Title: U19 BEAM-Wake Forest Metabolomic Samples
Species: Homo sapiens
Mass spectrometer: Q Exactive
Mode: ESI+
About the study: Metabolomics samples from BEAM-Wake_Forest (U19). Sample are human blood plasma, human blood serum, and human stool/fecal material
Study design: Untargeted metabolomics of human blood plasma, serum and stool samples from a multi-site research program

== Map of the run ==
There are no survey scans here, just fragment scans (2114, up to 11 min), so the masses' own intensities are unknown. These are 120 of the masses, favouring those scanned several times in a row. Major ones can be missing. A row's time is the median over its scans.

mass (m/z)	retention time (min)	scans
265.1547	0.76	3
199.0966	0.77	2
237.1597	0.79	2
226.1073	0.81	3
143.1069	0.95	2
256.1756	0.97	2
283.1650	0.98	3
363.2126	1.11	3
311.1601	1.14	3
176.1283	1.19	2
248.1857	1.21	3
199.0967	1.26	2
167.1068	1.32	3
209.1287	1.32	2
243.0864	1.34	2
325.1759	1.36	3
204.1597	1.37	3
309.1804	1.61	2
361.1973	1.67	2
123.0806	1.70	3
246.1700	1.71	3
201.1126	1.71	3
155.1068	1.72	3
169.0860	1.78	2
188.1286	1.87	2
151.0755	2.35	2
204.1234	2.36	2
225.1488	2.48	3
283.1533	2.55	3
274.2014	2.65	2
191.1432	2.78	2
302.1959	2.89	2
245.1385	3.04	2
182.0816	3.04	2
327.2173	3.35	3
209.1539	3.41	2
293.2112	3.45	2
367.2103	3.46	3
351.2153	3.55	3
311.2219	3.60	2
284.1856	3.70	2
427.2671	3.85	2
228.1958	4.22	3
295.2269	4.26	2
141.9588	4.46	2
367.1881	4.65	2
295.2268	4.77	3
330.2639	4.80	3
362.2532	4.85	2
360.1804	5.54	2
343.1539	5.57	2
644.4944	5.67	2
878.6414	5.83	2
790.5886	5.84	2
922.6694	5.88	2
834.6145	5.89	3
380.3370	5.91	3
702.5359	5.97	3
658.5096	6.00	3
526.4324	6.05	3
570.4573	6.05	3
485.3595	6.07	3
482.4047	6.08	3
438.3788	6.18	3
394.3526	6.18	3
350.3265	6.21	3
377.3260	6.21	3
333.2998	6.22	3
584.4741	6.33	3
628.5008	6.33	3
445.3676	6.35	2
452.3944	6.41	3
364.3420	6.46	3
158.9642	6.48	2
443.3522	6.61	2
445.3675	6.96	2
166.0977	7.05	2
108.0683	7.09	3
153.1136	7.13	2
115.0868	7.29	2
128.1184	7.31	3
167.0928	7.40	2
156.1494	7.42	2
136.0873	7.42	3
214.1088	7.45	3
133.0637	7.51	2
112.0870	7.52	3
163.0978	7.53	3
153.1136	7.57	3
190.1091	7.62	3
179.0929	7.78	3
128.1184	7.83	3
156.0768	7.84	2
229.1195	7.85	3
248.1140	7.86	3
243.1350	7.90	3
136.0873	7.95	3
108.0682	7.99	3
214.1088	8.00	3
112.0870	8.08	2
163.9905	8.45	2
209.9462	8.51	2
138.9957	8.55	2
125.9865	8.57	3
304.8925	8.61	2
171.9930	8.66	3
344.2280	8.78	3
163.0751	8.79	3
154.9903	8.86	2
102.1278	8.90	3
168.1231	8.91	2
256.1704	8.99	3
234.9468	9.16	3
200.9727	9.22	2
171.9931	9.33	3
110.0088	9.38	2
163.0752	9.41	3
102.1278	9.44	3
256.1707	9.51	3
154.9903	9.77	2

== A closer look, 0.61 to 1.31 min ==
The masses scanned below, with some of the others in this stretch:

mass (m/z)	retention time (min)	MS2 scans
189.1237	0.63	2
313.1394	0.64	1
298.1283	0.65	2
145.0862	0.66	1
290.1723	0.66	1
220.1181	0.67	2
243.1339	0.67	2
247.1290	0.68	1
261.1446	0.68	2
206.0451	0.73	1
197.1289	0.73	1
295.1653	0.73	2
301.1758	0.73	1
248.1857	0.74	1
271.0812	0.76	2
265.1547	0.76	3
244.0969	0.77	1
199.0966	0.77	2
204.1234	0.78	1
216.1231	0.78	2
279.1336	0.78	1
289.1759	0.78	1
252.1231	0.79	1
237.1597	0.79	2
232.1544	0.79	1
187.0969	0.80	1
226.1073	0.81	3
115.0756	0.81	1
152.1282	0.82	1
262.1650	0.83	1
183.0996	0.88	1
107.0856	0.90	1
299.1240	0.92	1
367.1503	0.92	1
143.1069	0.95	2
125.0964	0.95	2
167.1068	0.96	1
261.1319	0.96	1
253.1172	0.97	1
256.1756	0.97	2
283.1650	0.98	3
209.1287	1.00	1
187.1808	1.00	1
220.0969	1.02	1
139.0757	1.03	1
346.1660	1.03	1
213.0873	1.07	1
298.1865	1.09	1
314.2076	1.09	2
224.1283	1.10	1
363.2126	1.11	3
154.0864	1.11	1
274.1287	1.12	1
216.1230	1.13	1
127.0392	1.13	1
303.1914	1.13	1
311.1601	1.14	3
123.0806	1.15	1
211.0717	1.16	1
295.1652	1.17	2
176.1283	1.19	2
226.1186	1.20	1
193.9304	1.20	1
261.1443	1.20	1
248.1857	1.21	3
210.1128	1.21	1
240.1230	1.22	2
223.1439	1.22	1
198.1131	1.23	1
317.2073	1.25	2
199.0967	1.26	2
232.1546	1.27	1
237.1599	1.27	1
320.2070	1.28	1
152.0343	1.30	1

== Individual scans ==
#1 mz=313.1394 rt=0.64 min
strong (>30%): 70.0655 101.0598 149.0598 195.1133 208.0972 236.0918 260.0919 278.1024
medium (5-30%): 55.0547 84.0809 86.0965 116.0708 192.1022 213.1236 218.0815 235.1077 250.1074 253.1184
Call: Best ion formula, uncertain: C14H21N2O6+. This ion alone may not settle the call. (p = 0.82).
Peak formulas, by exact mass:
m/z 278.1024 C14H16NO5+ loss of H2O + NH3
m/z 260.0919 C14H14NO4+ loss of 2 H2O + NH3
m/z 253.1184 C12H17N2O4+ loss of C2H4O2
m/z 250.1074 C13H16NO4+ loss of CH5NO2
m/z 236.0918 C12H14NO4+ loss of C2H7NO2
m/z 235.1077 C12H15N2O3+ loss of C2H6O3
m/z 218.0815 C12H12NO3+
m/z 213.1236 C10H17N2O3+
m/z 208.0972 C11H14NO3+
m/z 195.1133 C10H15N2O2+
m/z 192.1022 C11H14NO2+
m/z 149.0598 C9H9O2+
m/z 116.0708 C5H10NO2+
m/z 101.0598 C5H9O2+
m/z 86.0965 C5H12N+
m/z 84.0809 C5H10N+
m/z 70.0655 C4H8N+
m/z 55.0547 C4H7+

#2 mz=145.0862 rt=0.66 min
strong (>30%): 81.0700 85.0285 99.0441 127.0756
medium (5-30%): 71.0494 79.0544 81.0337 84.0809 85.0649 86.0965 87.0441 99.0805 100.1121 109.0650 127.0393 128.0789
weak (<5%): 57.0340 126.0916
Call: Likely formula C7H12O3 ([M+H]+, ion C7H13O3+). (p = 0.96).
Peak formulas, by exact mass:
m/z 127.0756 C7H11O2+ loss of H2O
m/z 109.0650 C7H9O+ loss of 2 H2O
m/z 99.0805 C6H11O+ loss of CH2O2
m/z 99.0441 C5H7O2+ loss of C2H6O
m/z 87.0441 C4H7O2+ loss of C3H6O
m/z 85.0649 C5H9O+ loss of C2H4O2
m/z 85.0285 C4H5O2+ loss of C3H8O
m/z 81.0700 C6H9+ loss of CH2O2 + H2O
m/z 81.0337 C5H5O+
m/z 79.0544 C6H7+
m/z 71.0494 C4H7O+ loss of C3H6O2
m/z 57.0340 C3H5O+ loss of C4H8O2
Candidates for C7H12O3 [M+H]+, with the chance of each:
0.06 3-(oxolan-2-yl)propanoic acid, O=C(O)CCC1CCCO1
0.04 5-(2-hydroxypropyl)oxolan-2-one, CC(O)CC1CCC(=O)O1
0.90 other

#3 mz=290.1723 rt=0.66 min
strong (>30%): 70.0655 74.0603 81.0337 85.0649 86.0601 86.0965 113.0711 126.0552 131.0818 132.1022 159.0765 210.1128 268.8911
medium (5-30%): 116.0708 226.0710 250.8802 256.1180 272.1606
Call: Likely formula C12H23N3O5 ([M+H]+, ion C12H24N3O5+). (p = 0.96).
Peak formulas, by exact mass:
m/z 272.1606 C12H22N3O4+ loss of H2O
m/z 210.1128 C11H16NO3+
m/z 159.0765 C6H11N2O3+
m/z 132.1022 C6H14NO2+
m/z 131.0818 C5H11N2O2+
m/z 126.0552 C6H8NO2+
m/z 116.0708 C5H10NO2+
m/z 113.0711 C5H9N2O+
m/z 86.0965 C5H12N+
m/z 86.0601 C4H8NO+
m/z 85.0649 C5H9O+
m/z 81.0337 C5H5O+
m/z 74.0603 C3H8NO+
m/z 70.0655 C4H8N+

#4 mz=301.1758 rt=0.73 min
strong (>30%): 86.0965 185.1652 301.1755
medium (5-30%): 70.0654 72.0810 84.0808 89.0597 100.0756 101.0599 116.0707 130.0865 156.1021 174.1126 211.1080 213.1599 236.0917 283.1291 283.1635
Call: Ion formula C14H25N2O5+; adduct and structure open. (p = 0.93).
Peak formulas, by exact mass:
m/z 301.1755 C14H25N2O5+ precursor
m/z 213.1599 C11H21N2O2+ loss of C3H4O3
m/z 211.1080 C10H15N2O3+ loss of C4H10O2
m/z 185.1652 C10H21N2O+
m/z 174.1126 C8H16NO3+
m/z 156.1021 C8H14NO2+
m/z 130.0865 C6H12NO2+
m/z 116.0707 C5H10NO2+
m/z 101.0599 C5H9O2+
m/z 100.0756 C5H10NO+
m/z 89.0597 C4H9O2+
m/z 86.0965 C5H12N+
m/z 84.0808 C5H10N+
m/z 72.0810 C4H10N+
m/z 70.0654 C4H8N+

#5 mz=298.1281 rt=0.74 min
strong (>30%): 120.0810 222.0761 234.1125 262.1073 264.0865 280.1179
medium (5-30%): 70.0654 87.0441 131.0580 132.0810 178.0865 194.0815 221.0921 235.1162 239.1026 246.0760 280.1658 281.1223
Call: Likely formula C14H19NO6 ([M+H]+, ion C14H20NO6+). (p = 0.93).
Peak formulas, by exact mass:
m/z 280.1179 C14H18NO5+ loss of H2O
m/z 264.0865 C13H14NO5+
m/z 262.1073 C14H16NO4+ loss of 2 H2O
m/z 246.0760 C13H12NO4+
m/z 234.1125 C13H16NO3+ loss of CH2O2 + H2O
m/z 222.0761 C11H12NO4+ loss of C3H8O2
m/z 194.0815 C10H12NO3+
m/z 178.0865 C10H12NO2+
m/z 132.0810 C9H10N+
m/z 120.0810 C8H10N+
m/z 87.0441 C4H7O2+
m/z 70.0654 C4H8N+

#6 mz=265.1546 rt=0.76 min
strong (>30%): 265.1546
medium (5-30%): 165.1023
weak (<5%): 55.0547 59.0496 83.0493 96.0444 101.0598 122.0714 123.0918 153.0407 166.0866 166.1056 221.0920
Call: Ion formula C14H21N2O3+; adduct and structure open. (p = 0.99).
Peak formulas, by exact mass:
m/z 265.1546 C14H21N2O3+ precursor
m/z 165.1023 C9H13N2O+
m/z 123.0918 C7H11N2+
m/z 101.0598 C5H9O2+
m/z 83.0493 C5H7O+
m/z 55.0547 C4H7+

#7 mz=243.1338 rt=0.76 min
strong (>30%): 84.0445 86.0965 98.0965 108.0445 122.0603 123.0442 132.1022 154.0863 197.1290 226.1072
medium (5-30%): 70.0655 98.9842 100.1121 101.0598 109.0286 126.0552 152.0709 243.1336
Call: Ion formula C11H19N2O4+; adduct and structure open. (p = 1.00).
Peak formulas, by exact mass:
m/z 243.1336 C11H19N2O4+ precursor
m/z 226.1072 C11H16NO4+ loss of NH3
m/z 197.1290 C10H17N2O2+ loss of CH2O2
m/z 154.0863 C8H12NO2+ loss of C3H7NO2
m/z 152.0709 C8H10NO2+ loss of C3H9NO2
m/z 132.1022 C6H14NO2+
m/z 126.0552 C6H8NO2+
m/z 123.0442 C7H7O2+
m/z 122.0603 C7H8NO+
m/z 109.0286 C6H5O2+
m/z 108.0445 C6H6NO+
m/z 101.0598 C5H9O2+
m/z 100.1121 C6H14N+
m/z 98.0965 C6H12N+
m/z 86.0965 C5H12N+
m/z 84.0445 C4H6NO+
m/z 70.0655 C4H8N+

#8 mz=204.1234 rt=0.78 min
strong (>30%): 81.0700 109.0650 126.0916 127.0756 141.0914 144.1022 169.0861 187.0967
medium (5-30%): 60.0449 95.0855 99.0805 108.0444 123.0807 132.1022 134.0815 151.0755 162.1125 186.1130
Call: Ion formula C9H18NO4+; adduct and structure open. (p = 0.99).
Peak formulas, by exact mass:
m/z 187.0967 C9H15O4+ loss of NH3
m/z 186.1130 C9H16NO3+ loss of H2O
m/z 169.0861 C9H13O3+ loss of H2O + NH3
m/z 162.1125 C7H16NO3+ loss of C2H2O
m/z 151.0755 C9H11O2+ loss of 2 H2O + NH3
m/z 144.1022 C7H14NO2+ loss of C2H4O2
m/z 141.0914 C8H13O2+ loss of CH5NO2
m/z 134.0815 C5H12NO3+ loss of C4H6O
m/z 132.1022 C6H14NO2+ loss of C3H4O2
m/z 127.0756 C7H11O2+ loss of C2H7NO2
m/z 126.0916 C7H12NO+ loss of C2H6O3
m/z 123.0807 C8H11O+
m/z 109.0650 C7H9O+
m/z 108.0444 C6H6NO+
m/z 99.0805 C6H11O+
m/z 95.0855 C7H11+
m/z 81.0700 C6H9+
m/z 60.0449 C2H6NO+

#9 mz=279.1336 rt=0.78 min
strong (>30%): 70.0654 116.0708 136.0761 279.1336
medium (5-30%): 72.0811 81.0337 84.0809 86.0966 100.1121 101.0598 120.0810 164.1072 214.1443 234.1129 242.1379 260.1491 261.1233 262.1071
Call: Likely formula C14H18N2O4 ([M+H]+, ion C14H19N2O4+). (p = 0.99).
Peak formulas, by exact mass:
m/z 279.1336 C14H19N2O4+ precursor
m/z 262.1071 C14H16NO4+ loss of NH3
m/z 261.1233 C14H17N2O3+ loss of H2O
m/z 234.1129 C13H16NO3+ loss of CH3NO
m/z 164.1072 C10H14NO+
m/z 136.0761 C8H10NO+
m/z 120.0810 C8H10N+
m/z 116.0708 C5H10NO2+
m/z 101.0598 C5H9O2+
m/z 100.1121 C6H14N+
m/z 86.0966 C5H12N+
m/z 84.0809 C5H10N+
m/z 81.0337 C5H5O+
m/z 72.0811 C4H10N+
m/z 70.0654 C4H8N+
Candidates for C14H18N2O4 [M+H]+, with the chance of each:
0.29 tyrosyl-proline, NC(Cc1ccc(O)cc1)C(=O)N1CCCC1C(=O)O
0.71 other

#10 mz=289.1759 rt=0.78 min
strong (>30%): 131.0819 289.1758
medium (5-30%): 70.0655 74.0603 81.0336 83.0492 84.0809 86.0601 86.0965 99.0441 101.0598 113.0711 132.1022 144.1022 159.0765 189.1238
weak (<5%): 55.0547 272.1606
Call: Best ion formula, uncertain: C13H25N2O5+. (p = 0.77).
Peak formulas, by exact mass:
m/z 289.1758 C13H25N2O5+ precursor
m/z 189.1238 C8H17N2O3+
m/z 159.0765 C6H11N2O3+
m/z 144.1022 C7H14NO2+
m/z 132.1022 C6H14NO2+
m/z 131.0819 C5H11N2O2+
m/z 113.0711 C5H9N2O+
m/z 101.0598 C5H9O2+
m/z 99.0441 C5H7O2+
m/z 86.0965 C5H12N+
m/z 86.0601 C4H8NO+
m/z 84.0809 C5H10N+
m/z 83.0492 C5H7O+
m/z 81.0336 C5H5O+
m/z 74.0603 C3H8NO+
m/z 70.0655 C4H8N+
m/z 55.0547 C4H7+

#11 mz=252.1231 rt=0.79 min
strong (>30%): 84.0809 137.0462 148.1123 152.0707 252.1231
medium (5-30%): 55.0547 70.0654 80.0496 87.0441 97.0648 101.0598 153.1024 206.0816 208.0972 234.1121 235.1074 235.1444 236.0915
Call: Ion formula C13H18NO4+; adduct and structure open. (p = 1.00).
Peak formulas, by exact mass:
m/z 252.1231 C13H18NO4+ precursor
m/z 236.0915 C12H14NO4+ loss of CH4
m/z 234.1121 C13H16NO3+ loss of H2O
m/z 208.0972 C11H14NO3+ loss of C2H4O
m/z 206.0816 C11H12NO3+ loss of C2H6O
m/z 152.0707 C8H10NO2+
m/z 148.1123 C10H14N+
m/z 101.0598 C5H9O2+
m/z 97.0648 C6H9O+
m/z 87.0441 C4H7O2+
m/z 84.0809 C5H10N+
m/z 80.0496 C5H6N+
m/z 70.0654 C4H8N+
m/z 55.0547 C4H7+

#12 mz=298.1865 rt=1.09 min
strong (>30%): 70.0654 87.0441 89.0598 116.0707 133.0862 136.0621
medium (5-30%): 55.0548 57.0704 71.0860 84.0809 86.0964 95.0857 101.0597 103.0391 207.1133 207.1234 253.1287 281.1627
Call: Ion formula C12H28NO7+; adduct and structure open. This scan alone may not settle the call. (p = 0.92).
Peak formulas, by exact mass:
m/z 253.1287 C10H21O7+ loss of C2H7N
m/z 207.1234 C9H19O5+ loss of C3H9NO2
m/z 133.0862 C6H13O3+
m/z 103.0391 C4H7O3+
m/z 101.0597 C5H9O2+
m/z 95.0857 C7H11+
m/z 89.0598 C4H9O2+
m/z 87.0441 C4H7O2+
m/z 71.0860 C5H11+
m/z 57.0704 C4H9+
m/z 55.0548 C4H7+

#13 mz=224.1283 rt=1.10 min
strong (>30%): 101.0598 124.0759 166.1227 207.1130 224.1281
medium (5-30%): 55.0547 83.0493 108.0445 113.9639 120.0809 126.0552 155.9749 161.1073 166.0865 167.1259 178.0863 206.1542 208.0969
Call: Best ion formula, uncertain: C12H18NO3+. (p = 0.78).
Peak formulas, by exact mass:
m/z 224.1281 C12H18NO3+ precursor
m/z 208.0969 C11H14NO3+ loss of CH4
m/z 178.0863 C10H12NO2+ loss of C2H6O
m/z 166.1227 C10H16NO+ loss of C2H2O2
m/z 166.0865 C9H12NO2+ loss of C3H6O
m/z 126.0552 C6H8NO2+ loss of C6H10O
m/z 124.0759 C7H10NO+
m/z 120.0809 C8H10N+
m/z 108.0445 C6H6NO+
m/z 101.0598 C5H9O2+
m/z 83.0493 C5H7O+
m/z 55.0547 C4H7+

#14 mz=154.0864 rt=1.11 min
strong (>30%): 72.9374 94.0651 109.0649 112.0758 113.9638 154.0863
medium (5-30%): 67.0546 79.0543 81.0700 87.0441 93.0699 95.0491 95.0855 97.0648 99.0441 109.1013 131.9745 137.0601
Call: Best ion formula, uncertain: C8H12NO2+. (p = 0.85).
Peak formulas, by exact mass:
m/z 154.0863 C8H12NO2+ precursor
m/z 137.0601 C8H9O2+ loss of NH3
m/z 112.0758 C6H10NO+ loss of C2H2O
m/z 109.0649 C7H9O+ loss of CH3NO
m/z 99.0441 C5H7O2+ loss of C3H5N
m/z 97.0648 C6H9O+ loss of C2H3NO
m/z 95.0855 C7H11+ loss of CHNO2
m/z 95.0491 C6H7O+ loss of C2H5NO
m/z 94.0651 C6H8N+ loss of C2H4O2
m/z 93.0699 C7H9+ loss of CH3NO2
m/z 87.0441 C4H7O2+ loss of C4H5N
m/z 81.0700 C6H9+ loss of C2H3NO2
m/z 79.0543 C6H7+ loss of C2H5NO2
m/z 67.0546 C5H7+ loss of C3H5NO2

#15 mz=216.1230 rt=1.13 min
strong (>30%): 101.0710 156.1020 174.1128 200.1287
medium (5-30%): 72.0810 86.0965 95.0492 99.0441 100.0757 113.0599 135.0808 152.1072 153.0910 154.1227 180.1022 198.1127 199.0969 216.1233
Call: Likely formula C10H17NO4 ([M+H]+, ion C10H18NO4+). (p = 0.84).
Peak formulas, by exact mass:
m/z 216.1233 C10H18NO4+ precursor
m/z 199.0969 C10H15O4+ loss of NH3
m/z 198.1127 C10H16NO3+ loss of H2O
m/z 180.1022 C10H14NO2+ loss of 2 H2O
m/z 174.1128 C8H16NO3+ loss of C2H2O
m/z 156.1020 C8H14NO2+ loss of C2H4O2
m/z 154.1227 C9H16NO+ loss of CH2O3
m/z 153.0910 C9H13O2+ loss of CH5NO2
m/z 152.1072 C9H14NO+ loss of CH2O2 + H2O
m/z 135.0808 C9H11O+
m/z 113.0599 C6H9O2+
m/z 100.0757 C5H10NO+
m/z 99.0441 C5H7O2+
m/z 95.0492 C6H7O+
m/z 86.0965 C5H12N+
m/z 72.0810 C4H10N+

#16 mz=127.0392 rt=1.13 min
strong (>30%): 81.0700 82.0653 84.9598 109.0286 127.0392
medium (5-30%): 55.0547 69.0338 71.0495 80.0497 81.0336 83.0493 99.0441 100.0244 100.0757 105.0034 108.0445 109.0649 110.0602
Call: Best ion formula, uncertain: C6H7O3+. This scan alone may not settle the call.

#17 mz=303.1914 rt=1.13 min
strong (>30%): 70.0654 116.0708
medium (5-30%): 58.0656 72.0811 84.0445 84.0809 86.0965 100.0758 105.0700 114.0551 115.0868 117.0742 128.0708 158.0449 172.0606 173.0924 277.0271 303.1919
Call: Best ion formula, uncertain: C14H27N2O5+. (p = 0.81). Class: Carboxylic acids and derivatives.
Peak formulas, by exact mass:
m/z 303.1919 C14H27N2O5+ precursor
m/z 173.0924 C7H13N2O3+
m/z 172.0606 C7H10NO4+
m/z 158.0449 C6H8NO4+
m/z 128.0708 C6H10NO2+
m/z 116.0708 C5H10NO2+
m/z 115.0868 C5H11N2O+
m/z 114.0551 C5H8NO2+
m/z 105.0700 C8H9+
m/z 100.0758 C5H10NO+
m/z 86.0965 C5H12N+
m/z 84.0809 C5H10N+
m/z 84.0445 C4H6NO+
m/z 72.0811 C4H10N+
m/z 70.0654 C4H8N+
m/z 58.0656 C3H8N+
Candidates for C14H26N2O5 [M+H]+, with the chance of each:
0.20 9-[[(1S)-4-amino-1-carboxybutyl]amino]-9-oxononanoic acid, NCCCC(NC(=O)CCCCCCCC(=O)O)C(=O)O
0.80 other

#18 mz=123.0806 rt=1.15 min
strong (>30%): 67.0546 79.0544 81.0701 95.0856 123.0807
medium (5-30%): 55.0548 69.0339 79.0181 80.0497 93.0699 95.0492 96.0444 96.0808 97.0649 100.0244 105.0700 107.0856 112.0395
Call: Likely formula C8H10O ([M+H]+, ion C8H11O+). (p = 0.83).
Peak formulas, by exact mass:
m/z 123.0807 C8H11O+ precursor
m/z 105.0700 C8H9+ loss of H2O
m/z 97.0649 C6H9O+ loss of C2H2
m/z 95.0856 C7H11+ loss of CO
m/z 95.0492 C6H7O+ loss of C2H4
m/z 93.0699 C7H9+ loss of CH2O
m/z 81.0701 C6H9+ loss of C2H2O
m/z 79.0544 C6H7+ loss of C2H4O
m/z 79.0181 C5H3O+ loss of C3H8
m/z 69.0339 C4H5O+ loss of C4H6
m/z 67.0546 C5H7+ loss of C3H4O
m/z 55.0548 C4H7+ loss of C4H4O

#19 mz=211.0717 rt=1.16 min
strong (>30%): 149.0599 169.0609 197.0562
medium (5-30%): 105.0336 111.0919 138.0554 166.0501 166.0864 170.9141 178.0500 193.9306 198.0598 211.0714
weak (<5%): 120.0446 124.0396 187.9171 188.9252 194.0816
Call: Likely formula C9H10N2O4 ([M+H]+, ion C9H11N2O4+). (p = 0.78).
Peak formulas, by exact mass:
m/z 211.0714 C9H11N2O4+ precursor
m/z 197.0562 C8H9N2O4+ loss of CH2
m/z 169.0609 C7H9N2O3+ loss of C2H2O
m/z 166.0501 C8H8NO3+ loss of CH3NO
m/z 138.0554 C7H8NO2+ loss of C2H3NO2
m/z 124.0396 C6H6NO2+ loss of C3H5NO2
m/z 120.0446 C7H6NO+ loss of C2H5NO3
m/z 111.0919 C6H11N2+ loss of C3O4
m/z 105.0336 C7H5O+

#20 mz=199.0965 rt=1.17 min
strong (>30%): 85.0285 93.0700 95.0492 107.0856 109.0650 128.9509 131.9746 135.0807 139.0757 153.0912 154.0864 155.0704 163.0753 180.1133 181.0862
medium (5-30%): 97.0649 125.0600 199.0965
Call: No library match. Formula: undetermined. Precursor loses H2O to 181.0862, CH2O2 to 153.0912, C2H4O2 to 139.0757, CH2O2 + H2O to 135.0807. Small ions: 155.0704 C8H11O3+, 154.0864 C8H12NO2+, 153.0912 C9H13O2+, 139.0757 C8H11O2+, 135.0807 C9H11O+, 125.0600 C7H9O2+, 109.0650 C7H9O+, 107.0856 C8H11+, 97.0649 C6H9O+, 95.0492 C6H7O+, 93.0700 C7H9+, 85.0285 C4H5O2+.

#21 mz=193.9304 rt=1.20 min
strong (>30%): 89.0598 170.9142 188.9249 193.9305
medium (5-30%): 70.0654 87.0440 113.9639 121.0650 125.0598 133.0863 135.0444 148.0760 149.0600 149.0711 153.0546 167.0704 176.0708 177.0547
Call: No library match. Formula: undetermined.

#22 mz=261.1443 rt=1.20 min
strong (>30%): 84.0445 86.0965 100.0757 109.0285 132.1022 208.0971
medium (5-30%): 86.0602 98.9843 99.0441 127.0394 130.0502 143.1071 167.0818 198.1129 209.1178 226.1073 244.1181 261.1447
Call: Tentatively gamma-Glutamylleucine, CC(C)CC(NC(=O)CCC(N)C(=O)O)C(=O)O or a related isomer (C11H20N2O5, [M+H]+). (p = 0.60). Class: Carboxylic acids and derivatives.
Peak formulas, by exact mass:
m/z 261.1447 C11H21N2O5+ precursor
m/z 244.1181 C11H18NO5+ loss of NH3
m/z 226.1073 C11H16NO4+ loss of H2O + NH3
m/z 208.0971 C11H14NO3+ loss of 2 H2O + NH3
m/z 198.1129 C10H16NO3+ loss of CH5NO2
m/z 167.0818 C8H11N2O2+
m/z 143.1071 C8H15O2+
m/z 132.1022 C6H14NO2+
m/z 130.0502 C5H8NO3+
m/z 127.0394 C6H7O3+
m/z 109.0285 C6H5O2+
m/z 100.0757 C5H10NO+
m/z 99.0441 C5H7O2+
m/z 86.0965 C5H12N+
m/z 86.0602 C4H8NO+
m/z 84.0445 C4H6NO+
Candidates for C11H20N2O5 [M+H]+, with the chance of each:
0.25 gamma-Glutamylleucine, CC(C)CC(NC(=O)CCC(N)C(=O)O)C(=O)O
0.07 gamma-Glu-Ile, CCC(C)C(NC(=O)CCC(N)C(=O)O)C(=O)O
0.68 other

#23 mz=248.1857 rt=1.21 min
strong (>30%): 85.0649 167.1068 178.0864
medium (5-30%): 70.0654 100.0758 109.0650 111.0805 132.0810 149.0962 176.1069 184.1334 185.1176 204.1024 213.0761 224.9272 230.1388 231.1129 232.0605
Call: Likely formula C12H22O4 ([M+NH4]+, ion C12H26NO4+).

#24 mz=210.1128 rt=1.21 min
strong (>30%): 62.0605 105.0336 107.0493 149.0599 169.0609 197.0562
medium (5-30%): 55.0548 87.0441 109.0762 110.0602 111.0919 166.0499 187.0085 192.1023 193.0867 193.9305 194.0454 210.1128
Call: Ion formula C11H16NO3+; adduct and structure open. (p = 0.99).
Peak formulas, by exact mass:
m/z 210.1128 C11H16NO3+ precursor
m/z 193.0867 C11H13O3+ loss of NH3
m/z 192.1023 C11H14NO2+ loss of H2O
m/z 166.0499 C8H8NO3+ loss of C3H8
m/z 149.0599 C9H9O2+ loss of C2H7NO
m/z 110.0602 C6H8NO+
m/z 107.0493 C7H7O+
m/z 105.0336 C7H5O+
m/z 87.0441 C4H7O2+
m/z 62.0605 C2H8NO+
m/z 55.0548 C4H7+
Candidates for C11H15NO3 [M+H]+, with the chance of each:
0.06 NCCOC(=O)CCc1ccccc1O
0.05 N-(2-hydroxyethyl)-3-(4-hydroxyphenyl)propanamide, O=C(CCc1ccc(O)cc1)NCCO
0.04 N-(2-hydroxyethyl)-3-(2-hydroxyphenyl)propanamide, O=C(CCc1ccccc1O)NCCO
0.85 other

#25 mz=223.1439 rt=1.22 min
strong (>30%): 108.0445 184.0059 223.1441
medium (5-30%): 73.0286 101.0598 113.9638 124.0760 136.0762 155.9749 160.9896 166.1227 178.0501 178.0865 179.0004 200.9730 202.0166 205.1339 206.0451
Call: Best ion formula, uncertain: C12H19N2O2+.

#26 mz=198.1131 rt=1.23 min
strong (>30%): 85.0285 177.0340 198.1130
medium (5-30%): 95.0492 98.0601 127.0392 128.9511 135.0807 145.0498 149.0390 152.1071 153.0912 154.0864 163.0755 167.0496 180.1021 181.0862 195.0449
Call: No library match. Formula: undetermined. Precursor loses NH3 to 181.0862, H2O to 180.1021, CH3NO to 153.0912, CH2O2 to 152.1071. Small ions: 154.0864 C8H12NO2+, 153.0912 C9H13O2+, 152.1071 C9H14NO+, 135.0807 C9H11O+, 127.0392 C6H7O3+, 98.0601 C5H8NO+, 95.0492 C6H7O+, 85.0285 C4H5O2+.

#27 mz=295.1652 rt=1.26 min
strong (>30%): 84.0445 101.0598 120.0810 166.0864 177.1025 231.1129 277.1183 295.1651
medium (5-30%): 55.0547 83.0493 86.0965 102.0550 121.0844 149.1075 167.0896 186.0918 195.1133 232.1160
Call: Likely formula C15H22N2O4 ([M+H]+, ion C15H23N2O4+). (p = 0.91). Class: Carboxylic acids and derivatives. This scan alone may not settle the call.
Peak formulas, by exact mass:
m/z 295.1651 C15H23N2O4+ precursor
m/z 231.1129 C13H15N2O2+
m/z 195.1133 C10H15N2O2+
m/z 186.0918 C12H12NO+
m/z 177.1025 C10H13N2O+
m/z 166.0864 C9H12NO2+
m/z 149.1075 C9H13N2+
m/z 120.0810 C8H10N+
m/z 102.0550 C4H8NO2+
m/z 101.0598 C5H9O2+
m/z 86.0965 C5H12N+
m/z 84.0445 C4H6NO+
m/z 83.0493 C5H7O+
m/z 55.0547 C4H7+
Candidates for C15H22N2O4 [M+H]+, with the chance of each:
0.06 Ile-Tyr, CCC(C)C(N)C(=O)NC(Cc1ccc(O)cc1)C(=O)O
0.04 H-Leu-Tyr-OH, CC(C)CC(N)C(=O)NC(Cc1ccc(O)cc1)C(=O)O
0.90 other

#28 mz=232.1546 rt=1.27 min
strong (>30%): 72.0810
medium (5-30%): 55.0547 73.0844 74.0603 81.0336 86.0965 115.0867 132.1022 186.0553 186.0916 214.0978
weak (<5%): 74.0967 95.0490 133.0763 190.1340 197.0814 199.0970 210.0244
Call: Ion formula C11H22NO4+; adduct and structure open. (p = 0.98). Class: Carboxylic acids and derivatives. This scan alone may not settle the call.
Peak formulas, by exact mass:
m/z 132.1022 C6H14NO2+
m/z 95.0490 C6H7O+
m/z 86.0965 C5H12N+
m/z 81.0336 C5H5O+
m/z 74.0603 C3H8NO+
m/z 72.0810 C4H10N+
m/z 55.0547 C4H7+

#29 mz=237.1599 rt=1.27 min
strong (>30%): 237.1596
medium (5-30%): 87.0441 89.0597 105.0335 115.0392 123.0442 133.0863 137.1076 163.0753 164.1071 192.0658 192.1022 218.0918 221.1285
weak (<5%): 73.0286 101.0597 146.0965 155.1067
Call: Likely formula C13H17NO2 ([M+NH4]+, ion C13H21N2O2+). (p = 0.81).
Peak formulas, by exact mass:
m/z 237.1596 C13H21N2O2+ precursor
m/z 221.1285 C12H17N2O2+ loss of CH4
m/z 192.1022 C11H14NO2+ loss of C2H7N
m/z 164.1071 C10H14NO+ loss of C3H7NO
m/z 163.0753 C10H11O2+ loss of C3H10N2
m/z 155.1067 C9H15O2+ loss of C4H6N2
m/z 146.0965 C10H12N+ loss of C3H9NO2
m/z 137.1076 C8H13N2+
m/z 123.0442 C7H7O2+
m/z 105.0335 C7H5O+
m/z 101.0597 C5H9O2+
m/z 87.0441 C4H7O2+
m/z 73.0286 C3H5O2+

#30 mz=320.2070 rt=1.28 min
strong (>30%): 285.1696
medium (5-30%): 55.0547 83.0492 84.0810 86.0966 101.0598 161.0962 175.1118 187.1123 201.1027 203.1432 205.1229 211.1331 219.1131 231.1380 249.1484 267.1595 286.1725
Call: Likely formula C15H26O6 ([M+NH4]+, ion C15H30NO6+). (p = 0.83).
Peak formulas, by exact mass:
m/z 285.1696 C15H25O5+ loss of H2O + NH3
m/z 267.1595 C15H23O4+ loss of 2 H2O + NH3
m/z 249.1484 C15H21O3+
m/z 231.1380 C15H19O2+
m/z 211.1331 C12H19O3+
m/z 205.1229 C13H17O2+
m/z 203.1432 C14H19O+
m/z 187.1123 C13H15O+
m/z 175.1118 C12H15O+
m/z 161.0962 C11H13O+
m/z 101.0598 C5H9O2+
m/z 83.0492 C5H7O+
m/z 55.0547 C4H7+

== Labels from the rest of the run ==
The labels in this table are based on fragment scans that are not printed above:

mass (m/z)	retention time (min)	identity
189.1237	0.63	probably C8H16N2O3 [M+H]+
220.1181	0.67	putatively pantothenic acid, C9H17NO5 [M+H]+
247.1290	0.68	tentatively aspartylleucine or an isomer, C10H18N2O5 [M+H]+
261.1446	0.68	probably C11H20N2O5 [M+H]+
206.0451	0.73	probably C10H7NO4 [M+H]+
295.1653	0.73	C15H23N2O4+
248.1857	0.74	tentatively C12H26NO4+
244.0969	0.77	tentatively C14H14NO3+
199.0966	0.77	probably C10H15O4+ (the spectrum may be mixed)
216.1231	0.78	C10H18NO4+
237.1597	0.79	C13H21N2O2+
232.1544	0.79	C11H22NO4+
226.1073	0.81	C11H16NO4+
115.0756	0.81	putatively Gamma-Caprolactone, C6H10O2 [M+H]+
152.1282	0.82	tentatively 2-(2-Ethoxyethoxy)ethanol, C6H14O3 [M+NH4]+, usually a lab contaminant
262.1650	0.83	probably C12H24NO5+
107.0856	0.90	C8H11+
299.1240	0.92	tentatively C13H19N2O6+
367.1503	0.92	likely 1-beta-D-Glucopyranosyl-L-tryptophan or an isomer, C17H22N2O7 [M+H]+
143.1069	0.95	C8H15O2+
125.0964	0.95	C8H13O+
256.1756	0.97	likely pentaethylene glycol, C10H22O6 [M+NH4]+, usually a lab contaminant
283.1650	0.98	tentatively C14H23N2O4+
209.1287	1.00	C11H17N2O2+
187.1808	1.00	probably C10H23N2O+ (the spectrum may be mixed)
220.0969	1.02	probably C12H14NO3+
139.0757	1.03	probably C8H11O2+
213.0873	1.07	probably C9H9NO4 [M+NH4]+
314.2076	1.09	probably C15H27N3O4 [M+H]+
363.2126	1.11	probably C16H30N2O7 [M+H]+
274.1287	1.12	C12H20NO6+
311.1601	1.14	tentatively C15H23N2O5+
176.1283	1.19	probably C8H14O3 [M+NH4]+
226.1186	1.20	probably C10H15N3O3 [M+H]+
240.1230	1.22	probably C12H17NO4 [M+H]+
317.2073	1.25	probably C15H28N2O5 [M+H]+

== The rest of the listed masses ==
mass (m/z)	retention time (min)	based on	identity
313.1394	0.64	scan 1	tentatively C14H21N2O6+
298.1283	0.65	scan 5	probably C14H19NO6 [M+H]+
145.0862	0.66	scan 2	probably C7H12O3 [M+H]+
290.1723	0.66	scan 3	probably C12H23N3O5 [M+H]+
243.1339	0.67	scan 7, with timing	probably [M+H-H2O]+ of the molecule that gives 261.1446 (C11H20N2O5)
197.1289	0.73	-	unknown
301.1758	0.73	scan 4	C14H25N2O5+
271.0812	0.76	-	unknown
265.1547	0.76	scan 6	C14H21N2O3+
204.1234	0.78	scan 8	C9H18NO4+
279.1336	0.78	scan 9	probably C14H18N2O4 [M+H]+
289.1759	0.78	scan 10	tentatively C13H25N2O5+
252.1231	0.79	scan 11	C13H18NO4+
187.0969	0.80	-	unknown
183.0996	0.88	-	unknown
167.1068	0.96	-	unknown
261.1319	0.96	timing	probably [M+Na]+ of the molecule that gives 256.1756 (likely pentaethylene glycol), usually a lab contaminant
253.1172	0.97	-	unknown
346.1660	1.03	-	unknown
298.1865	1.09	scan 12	probably C12H28NO7+
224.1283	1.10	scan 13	tentatively C12H18NO3+
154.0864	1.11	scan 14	tentatively C8H12NO2+
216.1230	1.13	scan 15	probably C10H17NO4 [M+H]+
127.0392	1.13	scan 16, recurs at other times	tentatively C6H7O3+ (perhaps background, or a peak's tail)
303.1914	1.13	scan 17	tentatively C14H27N2O5+
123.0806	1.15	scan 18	probably C8H10O [M+H]+
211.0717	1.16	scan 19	probably C9H10N2O4 [M+H]+
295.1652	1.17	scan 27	probably C15H22N2O4 [M+H]+
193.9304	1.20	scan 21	unknown
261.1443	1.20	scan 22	tentatively gamma-Glutamylleucine or an isomer, C11H20N2O5 [M+H]+
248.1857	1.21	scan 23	probably C12H22O4 [M+NH4]+
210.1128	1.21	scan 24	C11H16NO3+
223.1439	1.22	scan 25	tentatively C12H19N2O2+
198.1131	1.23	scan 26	unknown
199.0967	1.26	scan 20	unknown
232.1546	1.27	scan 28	probably C11H22NO4+
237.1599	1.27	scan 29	probably C13H17NO2 [M+NH4]+
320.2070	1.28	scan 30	probably C15H26O6 [M+NH4]+
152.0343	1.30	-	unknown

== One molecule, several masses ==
- At 0.68 min, 2 masses probably come from one molecule, C11H20N2O5: 261.1446 [M+H]+ and 243.1339 [M+H-H2O]+.
- At 0.97 min, 2 masses probably come from one molecule, likely pentaethylene glycol (C10H22O6), usually a lab contaminant: 256.1756 [M+NH4]+ and 261.1319 [M+Na]+.